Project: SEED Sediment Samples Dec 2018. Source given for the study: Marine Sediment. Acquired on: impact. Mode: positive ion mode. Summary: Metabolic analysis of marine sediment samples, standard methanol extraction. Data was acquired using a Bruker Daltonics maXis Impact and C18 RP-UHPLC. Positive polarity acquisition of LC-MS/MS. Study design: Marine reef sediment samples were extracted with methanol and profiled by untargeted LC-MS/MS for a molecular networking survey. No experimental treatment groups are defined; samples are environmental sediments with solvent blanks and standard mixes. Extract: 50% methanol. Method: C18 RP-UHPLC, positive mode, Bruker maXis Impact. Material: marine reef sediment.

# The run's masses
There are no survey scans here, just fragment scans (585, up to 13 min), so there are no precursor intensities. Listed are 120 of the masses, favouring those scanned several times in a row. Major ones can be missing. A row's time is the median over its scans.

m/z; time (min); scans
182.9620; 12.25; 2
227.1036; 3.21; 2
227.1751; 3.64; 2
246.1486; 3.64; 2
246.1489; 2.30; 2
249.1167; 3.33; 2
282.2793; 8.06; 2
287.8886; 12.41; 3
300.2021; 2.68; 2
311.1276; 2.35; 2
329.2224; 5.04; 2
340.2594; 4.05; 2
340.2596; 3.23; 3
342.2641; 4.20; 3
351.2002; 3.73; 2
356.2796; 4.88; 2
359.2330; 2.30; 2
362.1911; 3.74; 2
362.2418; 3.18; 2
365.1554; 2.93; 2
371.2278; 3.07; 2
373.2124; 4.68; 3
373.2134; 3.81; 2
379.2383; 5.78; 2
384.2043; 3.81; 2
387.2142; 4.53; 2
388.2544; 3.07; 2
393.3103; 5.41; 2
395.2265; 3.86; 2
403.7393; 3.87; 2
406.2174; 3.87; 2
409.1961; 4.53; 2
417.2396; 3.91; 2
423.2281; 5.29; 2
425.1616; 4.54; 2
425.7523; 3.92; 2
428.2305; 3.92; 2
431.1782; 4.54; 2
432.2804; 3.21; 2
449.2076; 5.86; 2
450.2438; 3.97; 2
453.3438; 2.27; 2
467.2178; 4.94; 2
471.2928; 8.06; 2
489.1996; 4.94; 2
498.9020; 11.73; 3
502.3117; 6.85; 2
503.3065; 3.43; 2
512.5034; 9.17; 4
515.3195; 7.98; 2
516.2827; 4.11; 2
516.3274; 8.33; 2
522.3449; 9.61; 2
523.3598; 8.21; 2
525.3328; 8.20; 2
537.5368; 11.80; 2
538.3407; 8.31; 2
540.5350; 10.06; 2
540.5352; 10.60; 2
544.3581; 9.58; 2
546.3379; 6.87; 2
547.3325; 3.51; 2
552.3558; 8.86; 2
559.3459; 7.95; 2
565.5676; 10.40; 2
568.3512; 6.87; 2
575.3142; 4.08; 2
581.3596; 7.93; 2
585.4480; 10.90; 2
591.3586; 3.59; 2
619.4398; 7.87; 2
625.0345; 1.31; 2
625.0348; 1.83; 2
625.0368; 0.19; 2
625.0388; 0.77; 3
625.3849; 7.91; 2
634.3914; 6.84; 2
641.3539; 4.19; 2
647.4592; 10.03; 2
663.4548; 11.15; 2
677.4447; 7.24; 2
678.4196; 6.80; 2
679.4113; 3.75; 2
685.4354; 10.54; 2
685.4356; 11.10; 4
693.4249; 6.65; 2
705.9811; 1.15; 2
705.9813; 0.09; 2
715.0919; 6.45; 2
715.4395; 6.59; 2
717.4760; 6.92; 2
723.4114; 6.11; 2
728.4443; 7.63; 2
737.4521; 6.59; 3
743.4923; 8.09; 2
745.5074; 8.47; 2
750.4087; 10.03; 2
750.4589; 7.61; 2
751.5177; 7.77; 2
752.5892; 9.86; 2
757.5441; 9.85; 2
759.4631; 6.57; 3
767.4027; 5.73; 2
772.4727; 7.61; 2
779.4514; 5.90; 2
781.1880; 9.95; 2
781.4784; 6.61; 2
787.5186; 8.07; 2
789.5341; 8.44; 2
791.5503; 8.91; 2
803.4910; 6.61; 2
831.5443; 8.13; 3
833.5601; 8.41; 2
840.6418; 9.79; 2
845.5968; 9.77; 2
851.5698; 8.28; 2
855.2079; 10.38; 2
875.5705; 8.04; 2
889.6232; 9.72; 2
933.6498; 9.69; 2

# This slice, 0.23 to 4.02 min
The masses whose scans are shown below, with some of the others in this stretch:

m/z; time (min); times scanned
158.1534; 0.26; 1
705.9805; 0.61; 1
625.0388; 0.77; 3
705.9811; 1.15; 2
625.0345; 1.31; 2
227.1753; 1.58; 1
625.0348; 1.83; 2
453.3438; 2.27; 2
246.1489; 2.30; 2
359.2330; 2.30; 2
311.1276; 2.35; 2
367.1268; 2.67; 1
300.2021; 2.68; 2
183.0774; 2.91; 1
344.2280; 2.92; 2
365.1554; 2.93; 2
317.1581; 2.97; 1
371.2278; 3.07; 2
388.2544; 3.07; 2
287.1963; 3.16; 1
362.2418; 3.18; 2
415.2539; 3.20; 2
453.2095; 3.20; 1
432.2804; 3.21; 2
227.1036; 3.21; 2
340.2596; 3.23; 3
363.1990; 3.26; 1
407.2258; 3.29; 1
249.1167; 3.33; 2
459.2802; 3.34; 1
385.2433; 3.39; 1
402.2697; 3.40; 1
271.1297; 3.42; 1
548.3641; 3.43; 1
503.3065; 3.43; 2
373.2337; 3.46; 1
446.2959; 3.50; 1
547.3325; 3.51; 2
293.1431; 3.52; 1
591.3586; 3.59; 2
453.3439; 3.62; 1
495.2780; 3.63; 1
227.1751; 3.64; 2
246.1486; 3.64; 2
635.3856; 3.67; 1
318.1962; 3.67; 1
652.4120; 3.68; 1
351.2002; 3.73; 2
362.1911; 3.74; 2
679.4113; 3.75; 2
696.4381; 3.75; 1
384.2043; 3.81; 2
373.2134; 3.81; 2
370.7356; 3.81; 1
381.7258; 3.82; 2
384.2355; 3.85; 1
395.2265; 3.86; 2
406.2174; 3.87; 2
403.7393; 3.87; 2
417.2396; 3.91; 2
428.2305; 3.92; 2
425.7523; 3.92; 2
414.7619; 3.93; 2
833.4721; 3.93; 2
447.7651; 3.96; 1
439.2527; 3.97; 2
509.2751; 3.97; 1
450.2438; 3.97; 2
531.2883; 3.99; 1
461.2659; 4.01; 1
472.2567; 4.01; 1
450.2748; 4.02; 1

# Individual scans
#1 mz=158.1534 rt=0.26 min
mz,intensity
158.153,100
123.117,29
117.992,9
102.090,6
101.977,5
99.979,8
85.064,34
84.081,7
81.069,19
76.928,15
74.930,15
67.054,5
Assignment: Ion C9H20NO+, likely [M+H]+ of C9H19NO; structure open.
Candidates for C9H19NO [M+H]+, with the chance of each: 2,2,6,6-Tetramethyl-4-piperidinol, CC1(C)CC(O)CC(C)(C)N1 53%; 6-ethyl-2,2-dimethylpiperidin-4-ol, CCC1CC(O)CC(C)(C)N1 6%; 5-amino-1,3,3-trimethylcyclohexan-1-ol, CC1(C)CC(N)CC(C)(O)C1 3%; something else 38%
Peak formulas, by exact mass: 67.054 C5H7+; 81.069 C6H9+; 84.081 C5H10N+ (loss of C4H10O); 85.064 C5H9O+ (loss of C4H11N); 123.117 C9H15+ (loss of H2O + NH3); 158.153 precursor

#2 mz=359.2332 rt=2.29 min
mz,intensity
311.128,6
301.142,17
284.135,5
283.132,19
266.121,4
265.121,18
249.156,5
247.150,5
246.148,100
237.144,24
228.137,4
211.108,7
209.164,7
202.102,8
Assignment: Ranked ion formulas (unconfirmed): C21H31N2O3+ 0.12.

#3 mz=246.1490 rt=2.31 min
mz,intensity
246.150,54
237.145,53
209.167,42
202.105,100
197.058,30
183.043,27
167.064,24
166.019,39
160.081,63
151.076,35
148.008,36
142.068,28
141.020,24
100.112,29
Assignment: By mass alone: 100.112 C6H14N+.

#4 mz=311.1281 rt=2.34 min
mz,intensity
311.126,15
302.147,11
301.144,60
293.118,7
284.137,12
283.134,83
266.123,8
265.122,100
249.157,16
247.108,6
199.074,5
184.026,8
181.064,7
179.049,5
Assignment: Tentative composition C19H19O4+.

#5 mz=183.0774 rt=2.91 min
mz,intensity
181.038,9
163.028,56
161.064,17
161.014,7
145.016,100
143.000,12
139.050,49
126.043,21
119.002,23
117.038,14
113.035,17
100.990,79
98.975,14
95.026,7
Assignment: By mass alone: 139.050 C6H7N2O2+, 113.035 C4H5N2O2+.

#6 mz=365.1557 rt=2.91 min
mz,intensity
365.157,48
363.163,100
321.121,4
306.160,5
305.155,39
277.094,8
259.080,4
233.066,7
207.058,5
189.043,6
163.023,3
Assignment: Tentative composition C14H30KO8+. Another ion of the same compound would help confirm this.

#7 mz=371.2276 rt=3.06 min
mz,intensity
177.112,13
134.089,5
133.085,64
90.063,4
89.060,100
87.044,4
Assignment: Best structure, with high confidence: Octaethylene glycol, OCCOCCOCCOCCOCCOCCOCCOCCO (C16H34O9, [M+H]+). Class: Organooxygen compounds.
Candidates for C16H34O9 [M+H]+, with the chance of each: Octaethylene glycol, OCCOCCOCCOCCOCCOCCOCCOCCO 92%; something else 8%
Peak formulas, by exact mass: 87.044 C4H7O2+; 89.060 C4H9O2+ from *CCOCCO; 133.085 C6H13O3+ from *CCOCCOCCO; 177.112 C8H17O4+ from *CCOCCOCCOCCO

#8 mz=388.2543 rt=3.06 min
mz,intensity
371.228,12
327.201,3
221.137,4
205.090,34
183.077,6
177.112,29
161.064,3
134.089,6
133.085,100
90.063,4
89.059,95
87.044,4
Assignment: Comes out with scan 7, and together they fit one molecule, C16H34O9, as [M+H]+ there and [M+NH4]+ here. Likely Octaethylene glycol, OCCOCCOCCOCCOCCOCCOCCOCCO (C16H34O9, [M+NH4]+). Class: Organooxygen compounds.
Candidates for C16H34O9 [M+NH4]+, with the chance of each: Octaethylene glycol, OCCOCCOCCOCCOCCOCCOCCOCCO 88%; something else 12%
Peak formulas, by exact mass: 89.059 C4H9O2+ from *CCOCCO; 133.085 C6H13O3+ from *CCOCCOCCO; 177.112 C8H17O4+ from *CCOCCOCCOCCO; 371.228 C16H35O9+ (loss of NH3)

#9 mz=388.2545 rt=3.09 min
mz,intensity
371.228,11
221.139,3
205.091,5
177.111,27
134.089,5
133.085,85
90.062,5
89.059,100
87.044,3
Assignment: Appears at about the same time as scan 7, and together they fit one molecule, C16H34O9, as [M+H]+ there and [M+NH4]+ here. Likely Octaethylene glycol, OCCOCCOCCOCCOCCOCCOCCOCCO (C16H34O9, [M+NH4]+). Class: Organooxygen compounds.
Candidates for C16H34O9 [M+NH4]+, with the chance of each: Octaethylene glycol, OCCOCCOCCOCCOCCOCCOCCOCCO 90%; something else 10%
Peak formulas, by exact mass: 89.059 C4H9O2+ from *CCOCCO; 133.085 C6H13O3+ from *CCOCCOCCO; 177.111 C8H17O4+ from *CCOCCOCCOCCO; 371.228 C16H35O9+ (loss of NH3)

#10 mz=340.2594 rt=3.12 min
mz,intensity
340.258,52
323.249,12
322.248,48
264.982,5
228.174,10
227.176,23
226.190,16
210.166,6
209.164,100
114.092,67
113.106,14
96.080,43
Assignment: Likely O=C1CCCCCNC(=O)CCCCCNC(=O)CCCCCN1 (C18H33N3O3, [M+H]+). Class: Lactams.
Candidates for C18H33N3O3 [M+H]+, with the chance of each: O=C1CCCCCNC(=O)CCCCCNC(=O)CCCCCN1 74%; something else 26%
Peak formulas, by exact mass: 96.080 C6H10N+; 113.106 C6H13N2+; 114.092 C6H12NO+; 209.164 C12H21N2O+; 226.190 C12H24N3O+; 228.174 C16H22N+; 322.248 C18H32N3O2+ (loss of H2O); 340.258 precursor

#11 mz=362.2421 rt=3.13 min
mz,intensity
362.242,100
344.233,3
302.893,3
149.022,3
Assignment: Appears at about the same time as scan 10, and the two masses fit one molecule, C18H33N3O3, as [M+H]+ there and [M+Na]+ here. The ion is then C18H33N3NaO3+.

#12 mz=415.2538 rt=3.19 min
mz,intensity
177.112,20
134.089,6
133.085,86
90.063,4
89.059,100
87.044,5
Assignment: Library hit: Nonaethylene glycol; C18H38O10; [M+H]+; OCCOCCOCCOCCOCCOCCOCCOCCOCCO. (Organic oxygen compounds > Organooxygen compounds).
Peak formulas, by exact mass: 87.044 C4H7O2+; 89.059 C4H9O2+ from *CCOCCO; 133.085 C6H13O3+ from *CCOCCOCCO; 177.112 C8H17O4+ from *CCOCCOCCOCCO

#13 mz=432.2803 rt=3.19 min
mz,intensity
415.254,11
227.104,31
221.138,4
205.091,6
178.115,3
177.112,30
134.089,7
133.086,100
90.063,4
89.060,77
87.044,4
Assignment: Comes out with scan 12, and the two masses fit one molecule, C18H38O10, as [M+H]+ there and [M+NH4]+ here. Likely Nonaethylene glycol, OCCOCCOCCOCCOCCOCCOCCOCCOCCO (C18H38O10, [M+NH4]+). Class: Organooxygen compounds.
Candidates for C18H38O10 [M+NH4]+, with the chance of each: Nonaethylene glycol, OCCOCCOCCOCCOCCOCCOCCOCCOCCO 86%; something else 14%
Peak formulas, by exact mass: 89.060 C4H9O2+ from *CCOCCO; 133.086 C6H13O3+ from *CCOCCOCCO; 177.112 C8H17O4+ from *CCOCCOCCOCCO; 221.138 C10H21O5+ from *CCOCCOCCOCCOCCO; 415.254 C18H39O10+ (loss of NH3)

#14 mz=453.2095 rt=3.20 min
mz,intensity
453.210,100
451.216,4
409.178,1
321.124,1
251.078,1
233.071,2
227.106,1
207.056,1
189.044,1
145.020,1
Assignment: Comes out with scan 12, and the two masses fit one molecule, C18H38O10, as [M+H]+ there and [M+K]+ here. That would make the ion C18H38KO10+.

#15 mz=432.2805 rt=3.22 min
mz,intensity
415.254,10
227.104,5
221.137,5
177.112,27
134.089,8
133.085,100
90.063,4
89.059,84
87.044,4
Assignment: Comes out with scan 12, and the two masses fit one molecule, C18H38O10, as [M+H]+ there and [M+NH4]+ here. Likely Nonaethylene glycol, OCCOCCOCCOCCOCCOCCOCCOCCOCCO (C18H38O10, [M+NH4]+). Class: Organooxygen compounds.
Candidates for C18H38O10 [M+NH4]+, with the chance of each: Nonaethylene glycol, OCCOCCOCCOCCOCCOCCOCCOCCOCCO 88%; something else 12%
Peak formulas, by exact mass: 89.059 C4H9O2+ from *CCOCCO; 133.085 C6H13O3+ from *CCOCCOCCO; 177.112 C8H17O4+ from *CCOCCOCCOCCO; 415.254 C18H39O10+ (loss of NH3)

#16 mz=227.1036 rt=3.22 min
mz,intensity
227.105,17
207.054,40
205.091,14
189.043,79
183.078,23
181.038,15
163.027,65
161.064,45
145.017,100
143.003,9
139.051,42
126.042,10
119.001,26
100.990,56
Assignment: By mass alone: 139.051 C6H7N2O2+.

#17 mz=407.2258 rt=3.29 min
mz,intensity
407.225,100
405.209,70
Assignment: Ion formula C17H36NaO9+; adduct and structure open. Another ion of the same compound would help confirm this.

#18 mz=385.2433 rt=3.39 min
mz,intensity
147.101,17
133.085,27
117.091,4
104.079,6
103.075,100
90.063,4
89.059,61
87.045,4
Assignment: [M+H]+ of C17H36O9; best candidate, uncertain: COCCOCCOCCOCCOCCOCCOCCOCCO. Class: Organooxygen compounds.
Candidates for C17H36O9 [M+H]+, with the chance of each: COCCOCCOCCOCCOCCOCCOCCOCCO 67%; something else 33%
Peak formulas, by exact mass: 87.045 C4H7O2+; 89.059 C4H9O2+; 103.075 C5H11O2+; 117.091 C6H13O2+; 133.085 C6H13O3+; 147.101 C7H15O3+

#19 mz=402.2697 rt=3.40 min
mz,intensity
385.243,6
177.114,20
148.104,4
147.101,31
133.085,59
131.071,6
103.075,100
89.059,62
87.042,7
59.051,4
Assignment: Comes out with scan 18, and the two masses fit one molecule, C17H36O9, as [M+H]+ there and [M+NH4]+ here. Likely COCCOCCOCCOCCOCCOCCOCCOCCO (C17H36O9, [M+NH4]+). Class: Organooxygen compounds.
Candidates for C17H36O9 [M+NH4]+, with the chance of each: COCCOCCOCCOCCOCCOCCOCCOCCO 77%; something else 23%
Peak formulas, by exact mass: 89.059 C4H9O2+; 103.075 C5H11O2+ from *CCOCCOC; 131.071 C6H11O3+; 133.085 C6H13O3+; 147.101 C7H15O3+ from *CCOCCOCCOC; 385.243 C17H37O9+ (loss of NH3)

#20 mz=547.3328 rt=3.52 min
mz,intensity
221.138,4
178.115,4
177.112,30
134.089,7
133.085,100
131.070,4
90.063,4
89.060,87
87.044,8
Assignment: Likely dodecaethylene glycol, OCCOCCOCCOCCOCCOCCOCCOCCOCCOCCOCCOCCO (C24H50O13, [M+H]+). Class: Organooxygen compounds.
Candidates for C24H50O13 [M+H]+, with the chance of each: dodecaethylene glycol, OCCOCCOCCOCCOCCOCCOCCOCCOCCOCCOCCOCCO 83%; something else 17%
Peak formulas, by exact mass: 87.044 C4H7O2+; 89.060 C4H9O2+ from *CCOCCO; 131.070 C6H11O3+; 133.085 C6H13O3+ from *CCOCCOCCO; 177.112 C8H17O4+ from *CCOCCOCCOCCO

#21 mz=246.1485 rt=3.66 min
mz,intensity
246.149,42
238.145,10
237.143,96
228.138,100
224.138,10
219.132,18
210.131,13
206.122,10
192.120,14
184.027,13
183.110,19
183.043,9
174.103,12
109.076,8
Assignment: Losses from the precursor: H2O to 228.138. By mass alone: 174.103 C10H12N3+, 109.076 C6H9N2+.

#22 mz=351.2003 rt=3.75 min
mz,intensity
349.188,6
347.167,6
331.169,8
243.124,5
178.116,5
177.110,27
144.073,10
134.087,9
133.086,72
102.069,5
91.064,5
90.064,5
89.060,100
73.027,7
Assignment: By mass alone: 133.086 C6H13O3+, 89.060 C4H9O2+. Possible markers: 133.086 (polyethylene glycol unit), 89.060 (polyethylene glycol unit).

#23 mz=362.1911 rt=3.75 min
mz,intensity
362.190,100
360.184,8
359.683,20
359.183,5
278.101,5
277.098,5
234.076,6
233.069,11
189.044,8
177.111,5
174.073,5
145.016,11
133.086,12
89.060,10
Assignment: By mass alone: 133.086 C6H13O3+, 89.060 C4H9O2+. Possible markers: 133.086 (polyethylene glycol unit), 89.060 (polyethylene glycol unit).

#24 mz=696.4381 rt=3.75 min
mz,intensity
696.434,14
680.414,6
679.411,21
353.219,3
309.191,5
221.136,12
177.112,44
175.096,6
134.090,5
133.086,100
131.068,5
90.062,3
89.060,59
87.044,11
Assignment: Likely HO-PEG15-OH, OCCOCCOCCOCCOCCOCCOCCOCCOCCOCCOCCOCCOCCOCCOCCO (C30H62O16, [M+NH4]+). Class: Organooxygen compounds.
Candidates for C30H62O16 [M+NH4]+, with the chance of each: HO-PEG15-OH, OCCOCCOCCOCCOCCOCCOCCOCCOCCOCCOCCOCCOCCOCCOCCO 75%; something else 25%
Peak formulas, by exact mass: 87.044 C4H7O2+; 89.060 C4H9O2+ from *CCOCCO; 133.086 C6H13O3+ from *CCOCCOCCO; 175.096 C8H15O4+; 177.112 C8H17O4+ from *CCOCCOCCOCCO; 309.191 C14H29O7+ from *CCOCCOCCOCCOCCOCCOCCO; 679.411 C30H63O16+ (loss of NH3); 696.434 precursor

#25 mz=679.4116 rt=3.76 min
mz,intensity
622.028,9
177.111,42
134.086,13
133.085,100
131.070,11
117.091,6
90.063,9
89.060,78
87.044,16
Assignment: Comes out with scan 24, and together they fit one molecule, C30H62O16, as [M+NH4]+ there and [M+H]+ here. [M+H]+ of C30H62O16; best candidate, uncertain: HO-PEG15-OH, OCCOCCOCCOCCOCCOCCOCCOCCOCCOCCOCCOCCOCCOCCOCCO. Class: Organooxygen compounds.
Candidates for C30H62O16 [M+H]+, with the chance of each: HO-PEG15-OH, OCCOCCOCCOCCOCCOCCOCCOCCOCCOCCOCCOCCOCCOCCOCCO 67%; something else 33%
Peak formulas, by exact mass: 87.044 C4H7O2+; 89.060 C4H9O2+; 117.091 C6H13O2+; 131.070 C6H11O3+; 133.085 C6H13O3+; 177.111 C8H17O4+

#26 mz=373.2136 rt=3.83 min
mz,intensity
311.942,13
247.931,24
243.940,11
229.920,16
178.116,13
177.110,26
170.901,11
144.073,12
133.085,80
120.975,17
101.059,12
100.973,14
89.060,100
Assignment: By mass alone: 101.059 C5H9O2+, 89.060 C4H9O2+. Possible markers: 89.060 (polyethylene glycol unit).

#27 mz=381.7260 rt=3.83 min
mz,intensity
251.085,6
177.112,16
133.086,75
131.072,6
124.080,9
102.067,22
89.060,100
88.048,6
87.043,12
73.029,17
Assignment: By mass alone: 133.086 C6H13O3+, 89.060 C4H9O2+, 87.043 C4H7O2+, 73.029 C3H5O2+. Possible markers: 133.086 (polyethylene glycol unit), 89.060 (polyethylene glycol unit).

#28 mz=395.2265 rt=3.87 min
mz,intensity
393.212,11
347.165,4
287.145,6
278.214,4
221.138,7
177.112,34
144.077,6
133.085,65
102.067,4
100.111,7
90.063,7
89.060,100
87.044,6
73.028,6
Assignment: Reads as magnesium adduct ion (MgC18H33N3O5+).

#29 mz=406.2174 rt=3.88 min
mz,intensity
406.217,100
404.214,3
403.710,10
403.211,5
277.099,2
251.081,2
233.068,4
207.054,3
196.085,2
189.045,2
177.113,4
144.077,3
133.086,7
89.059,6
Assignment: By mass alone: 144.077 C5H10N3O2+, 133.086 C6H13O3+. Possible markers: 133.086 (polyethylene glycol unit).

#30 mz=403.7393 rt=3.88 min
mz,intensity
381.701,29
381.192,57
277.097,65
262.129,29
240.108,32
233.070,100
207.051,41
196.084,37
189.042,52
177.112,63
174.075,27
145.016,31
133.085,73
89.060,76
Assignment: By mass alone: 133.085 C6H13O3+, 89.060 C4H9O2+. Possible markers: 133.085 (polyethylene glycol unit), 89.060 (polyethylene glycol unit).

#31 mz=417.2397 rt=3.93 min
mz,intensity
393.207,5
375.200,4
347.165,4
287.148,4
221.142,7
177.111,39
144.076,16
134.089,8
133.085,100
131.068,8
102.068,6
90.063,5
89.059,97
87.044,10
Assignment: Reads as magnesium adduct ion (MgC13H37N4O9+).

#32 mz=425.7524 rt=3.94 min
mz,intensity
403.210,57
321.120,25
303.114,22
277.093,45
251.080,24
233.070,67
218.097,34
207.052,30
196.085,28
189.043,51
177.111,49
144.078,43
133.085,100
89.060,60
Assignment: By mass alone: 133.085 C6H13O3+, 89.060 C4H9O2+. Possible markers: 133.085 (polyethylene glycol unit), 89.060 (polyethylene glycol unit).

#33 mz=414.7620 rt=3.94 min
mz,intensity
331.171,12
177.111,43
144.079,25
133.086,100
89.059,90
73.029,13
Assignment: By mass alone: 133.086 C6H13O3+, 89.059 C4H9O2+. Possible markers: 133.086 (polyethylene glycol unit), 89.059 (polyethylene glycol unit).

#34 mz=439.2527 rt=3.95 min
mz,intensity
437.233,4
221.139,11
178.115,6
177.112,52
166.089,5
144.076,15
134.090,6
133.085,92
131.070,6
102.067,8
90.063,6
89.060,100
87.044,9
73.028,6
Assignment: By mass alone: 131.070 C6H11O3+, 89.060 C4H9O2+, 87.044 C4H7O2+, 73.028 C3H5O2+. Possible markers: 89.060 (polyethylene glycol unit). Ranked ion formulas (unconfirmed): C20H39O10+ 0.18.

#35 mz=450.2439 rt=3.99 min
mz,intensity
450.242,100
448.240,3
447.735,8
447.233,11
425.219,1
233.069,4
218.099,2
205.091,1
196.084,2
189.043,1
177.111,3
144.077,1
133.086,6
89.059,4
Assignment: By mass alone: 144.077 C5H10N3O2+, 133.086 C6H13O3+, 89.059 C4H9O2+. Possible markers: 133.086 (polyethylene glycol unit), 89.059 (polyethylene glycol unit).

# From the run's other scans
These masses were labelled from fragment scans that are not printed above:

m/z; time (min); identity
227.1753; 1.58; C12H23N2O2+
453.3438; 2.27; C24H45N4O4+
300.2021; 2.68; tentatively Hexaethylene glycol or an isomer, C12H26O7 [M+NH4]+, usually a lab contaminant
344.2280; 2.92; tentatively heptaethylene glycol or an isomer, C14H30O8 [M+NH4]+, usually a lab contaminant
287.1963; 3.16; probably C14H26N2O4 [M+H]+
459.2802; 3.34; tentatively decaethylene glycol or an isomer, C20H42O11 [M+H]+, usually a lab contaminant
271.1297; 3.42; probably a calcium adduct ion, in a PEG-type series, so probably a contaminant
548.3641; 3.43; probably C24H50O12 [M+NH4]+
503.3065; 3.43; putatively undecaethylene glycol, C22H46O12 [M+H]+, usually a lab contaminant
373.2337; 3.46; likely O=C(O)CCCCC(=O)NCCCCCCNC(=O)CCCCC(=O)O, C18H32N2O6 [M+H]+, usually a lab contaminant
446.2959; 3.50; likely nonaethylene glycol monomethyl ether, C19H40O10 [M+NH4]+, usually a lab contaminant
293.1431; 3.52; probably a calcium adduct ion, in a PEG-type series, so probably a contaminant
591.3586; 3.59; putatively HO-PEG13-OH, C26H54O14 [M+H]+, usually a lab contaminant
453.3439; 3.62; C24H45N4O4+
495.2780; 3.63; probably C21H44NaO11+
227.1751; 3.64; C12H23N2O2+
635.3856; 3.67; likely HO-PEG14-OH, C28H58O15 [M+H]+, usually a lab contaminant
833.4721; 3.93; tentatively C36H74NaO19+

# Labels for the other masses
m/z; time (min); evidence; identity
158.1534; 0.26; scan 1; probably C9H19NO [M+H]+
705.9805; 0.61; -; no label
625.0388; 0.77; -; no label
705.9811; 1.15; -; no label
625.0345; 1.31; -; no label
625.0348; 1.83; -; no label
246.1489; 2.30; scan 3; no label
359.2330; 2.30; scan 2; no label
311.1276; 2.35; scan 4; tentatively C19H19O4+
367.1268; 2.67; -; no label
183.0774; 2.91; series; likely an ethoxylated polymer, in a series 44.026 Da apart in neutral mass
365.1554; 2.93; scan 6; tentatively C14H30KO8+
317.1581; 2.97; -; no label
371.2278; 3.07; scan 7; Octaethylene glycol, C16H34O9 [M+H]+, usually a lab contaminant
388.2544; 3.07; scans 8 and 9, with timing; probably [M+NH4]+ of the molecule that gives 371.2278 (Octaethylene glycol), usually a lab contaminant
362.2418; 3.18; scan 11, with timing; probably [M+Na]+ of the molecule that gives 340.2596 (likely O=C1CCCCCNC(=O)CCCCCNC(=O)CCCCCN1), usually a lab contaminant
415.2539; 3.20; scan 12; putatively Nonaethylene glycol, C18H38O10 [M+H]+, usually a lab contaminant
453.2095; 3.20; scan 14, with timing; probably [M+K]+ of the molecule that gives 415.2539 (putatively Nonaethylene glycol), usually a lab contaminant
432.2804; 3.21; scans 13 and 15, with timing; probably [M+NH4]+ of the molecule that gives 415.2539 (putatively Nonaethylene glycol), usually a lab contaminant
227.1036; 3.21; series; likely an ethoxylated polymer, in a series 44.026 Da apart in neutral mass
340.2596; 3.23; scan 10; likely O=C1CCCCCNC(=O)CCCCCNC(=O)CCCCCN1, C18H33N3O3 [M+H]+, usually a lab contaminant
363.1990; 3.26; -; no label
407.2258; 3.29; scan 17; probably C17H36NaO9+
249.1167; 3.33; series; likely an ethoxylated polymer, in a series 44.026 Da apart in neutral mass
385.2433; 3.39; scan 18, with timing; probably [M+H]+ of the molecule that gives 402.2697 (likely COCCOCCOCCOCCOCCOCCOCCOCCO), usually a lab contaminant
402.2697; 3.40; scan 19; likely COCCOCCOCCOCCOCCOCCOCCOCCO, C17H36O9 [M+NH4]+, usually a lab contaminant
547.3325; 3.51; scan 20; likely dodecaethylene glycol, C24H50O13 [M+H]+, usually a lab contaminant
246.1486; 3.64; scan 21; no label
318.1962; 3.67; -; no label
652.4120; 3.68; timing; probably [M+NH4]+ of the molecule that gives 635.3856 (likely HO-PEG14-OH), usually a lab contaminant
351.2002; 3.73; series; likely an ethoxylated polymer, in a series 44.026 Da apart in neutral mass
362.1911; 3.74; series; likely an ethoxylated polymer, in a series 44.026 Da apart in neutral mass
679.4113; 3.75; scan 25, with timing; probably [M+H]+ of the molecule that gives 696.4381 (likely HO-PEG15-OH), usually a lab contaminant
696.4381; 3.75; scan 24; likely HO-PEG15-OH, C30H62O16 [M+NH4]+, usually a lab contaminant
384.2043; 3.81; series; likely an ethoxylated polymer, in a series 44.026 Da apart in neutral mass
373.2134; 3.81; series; likely an ethoxylated polymer, in a series 44.026 Da apart in neutral mass
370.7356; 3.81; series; likely an ethoxylated polymer, in a series 44.026 Da apart in neutral mass
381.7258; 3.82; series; likely an ethoxylated polymer, in a series 44.026 Da apart in neutral mass
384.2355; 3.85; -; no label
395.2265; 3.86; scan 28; probably a magnesium adduct ion, in a PEG-type series, so probably a contaminant
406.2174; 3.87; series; likely an ethoxylated polymer, in a series 44.026 Da apart in neutral mass
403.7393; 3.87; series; likely an ethoxylated polymer, in a series 44.026 Da apart in neutral mass
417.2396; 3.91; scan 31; probably a magnesium adduct ion, in a PEG-type series, so probably a contaminant
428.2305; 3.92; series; likely an ethoxylated polymer, in a series 44.026 Da apart in neutral mass
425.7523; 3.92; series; likely an ethoxylated polymer, in a series 44.026 Da apart in neutral mass
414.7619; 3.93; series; likely an ethoxylated polymer, in a series 44.026 Da apart in neutral mass
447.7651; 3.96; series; likely an ethoxylated polymer, in a series 44.026 Da apart in neutral mass
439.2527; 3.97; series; likely an ethoxylated polymer, in a series 44.026 Da apart in neutral mass
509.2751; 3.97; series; likely an ethoxylated polymer, in a series 44.026 Da apart in neutral mass
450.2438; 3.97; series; likely an ethoxylated polymer, in a series 44.026 Da apart in neutral mass
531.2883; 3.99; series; likely an ethoxylated polymer, in a series 44.026 Da apart in neutral mass
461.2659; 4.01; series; likely an ethoxylated polymer, in a series 44.026 Da apart in neutral mass
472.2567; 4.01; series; likely an ethoxylated polymer, in a series 44.026 Da apart in neutral mass
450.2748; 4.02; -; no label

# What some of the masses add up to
- At 3.07 min, 2 masses probably come from one molecule, Octaethylene glycol (C16H34O9), usually a lab contaminant: 371.2278 [M+H]+ and 388.2544 [M+NH4]+.
- At 3.20 min, 3 masses probably come from one molecule, putatively Nonaethylene glycol (C18H38O10), usually a lab contaminant: 415.2539 [M+H]+, 432.2804 [M+NH4]+ and 453.2095 [M+K]+.
- At 3.23 min, 2 masses probably come from one molecule, likely O=C1CCCCCNC(=O)CCCCCNC(=O)CCCCCN1 (C18H33N3O3), usually a lab contaminant: 340.2596 [M+H]+ and 362.2418 [M+Na]+.
- At 3.40 min, 2 masses probably come from one molecule, likely COCCOCCOCCOCCOCCOCCOCCOCCO (C17H36O9), usually a lab contaminant: 402.2697 [M+NH4]+ and 385.2433 [M+H]+.
- At 3.67 min, 2 masses probably come from one molecule, likely HO-PEG14-OH (C28H58O15), usually a lab contaminant: 635.3856 [M+H]+ and 652.4120 [M+NH4]+.
- At 3.75 min, 2 masses probably come from one molecule, likely HO-PEG15-OH (C30H62O16), usually a lab contaminant: 696.4381 [M+NH4]+ and 679.4113 [M+H]+.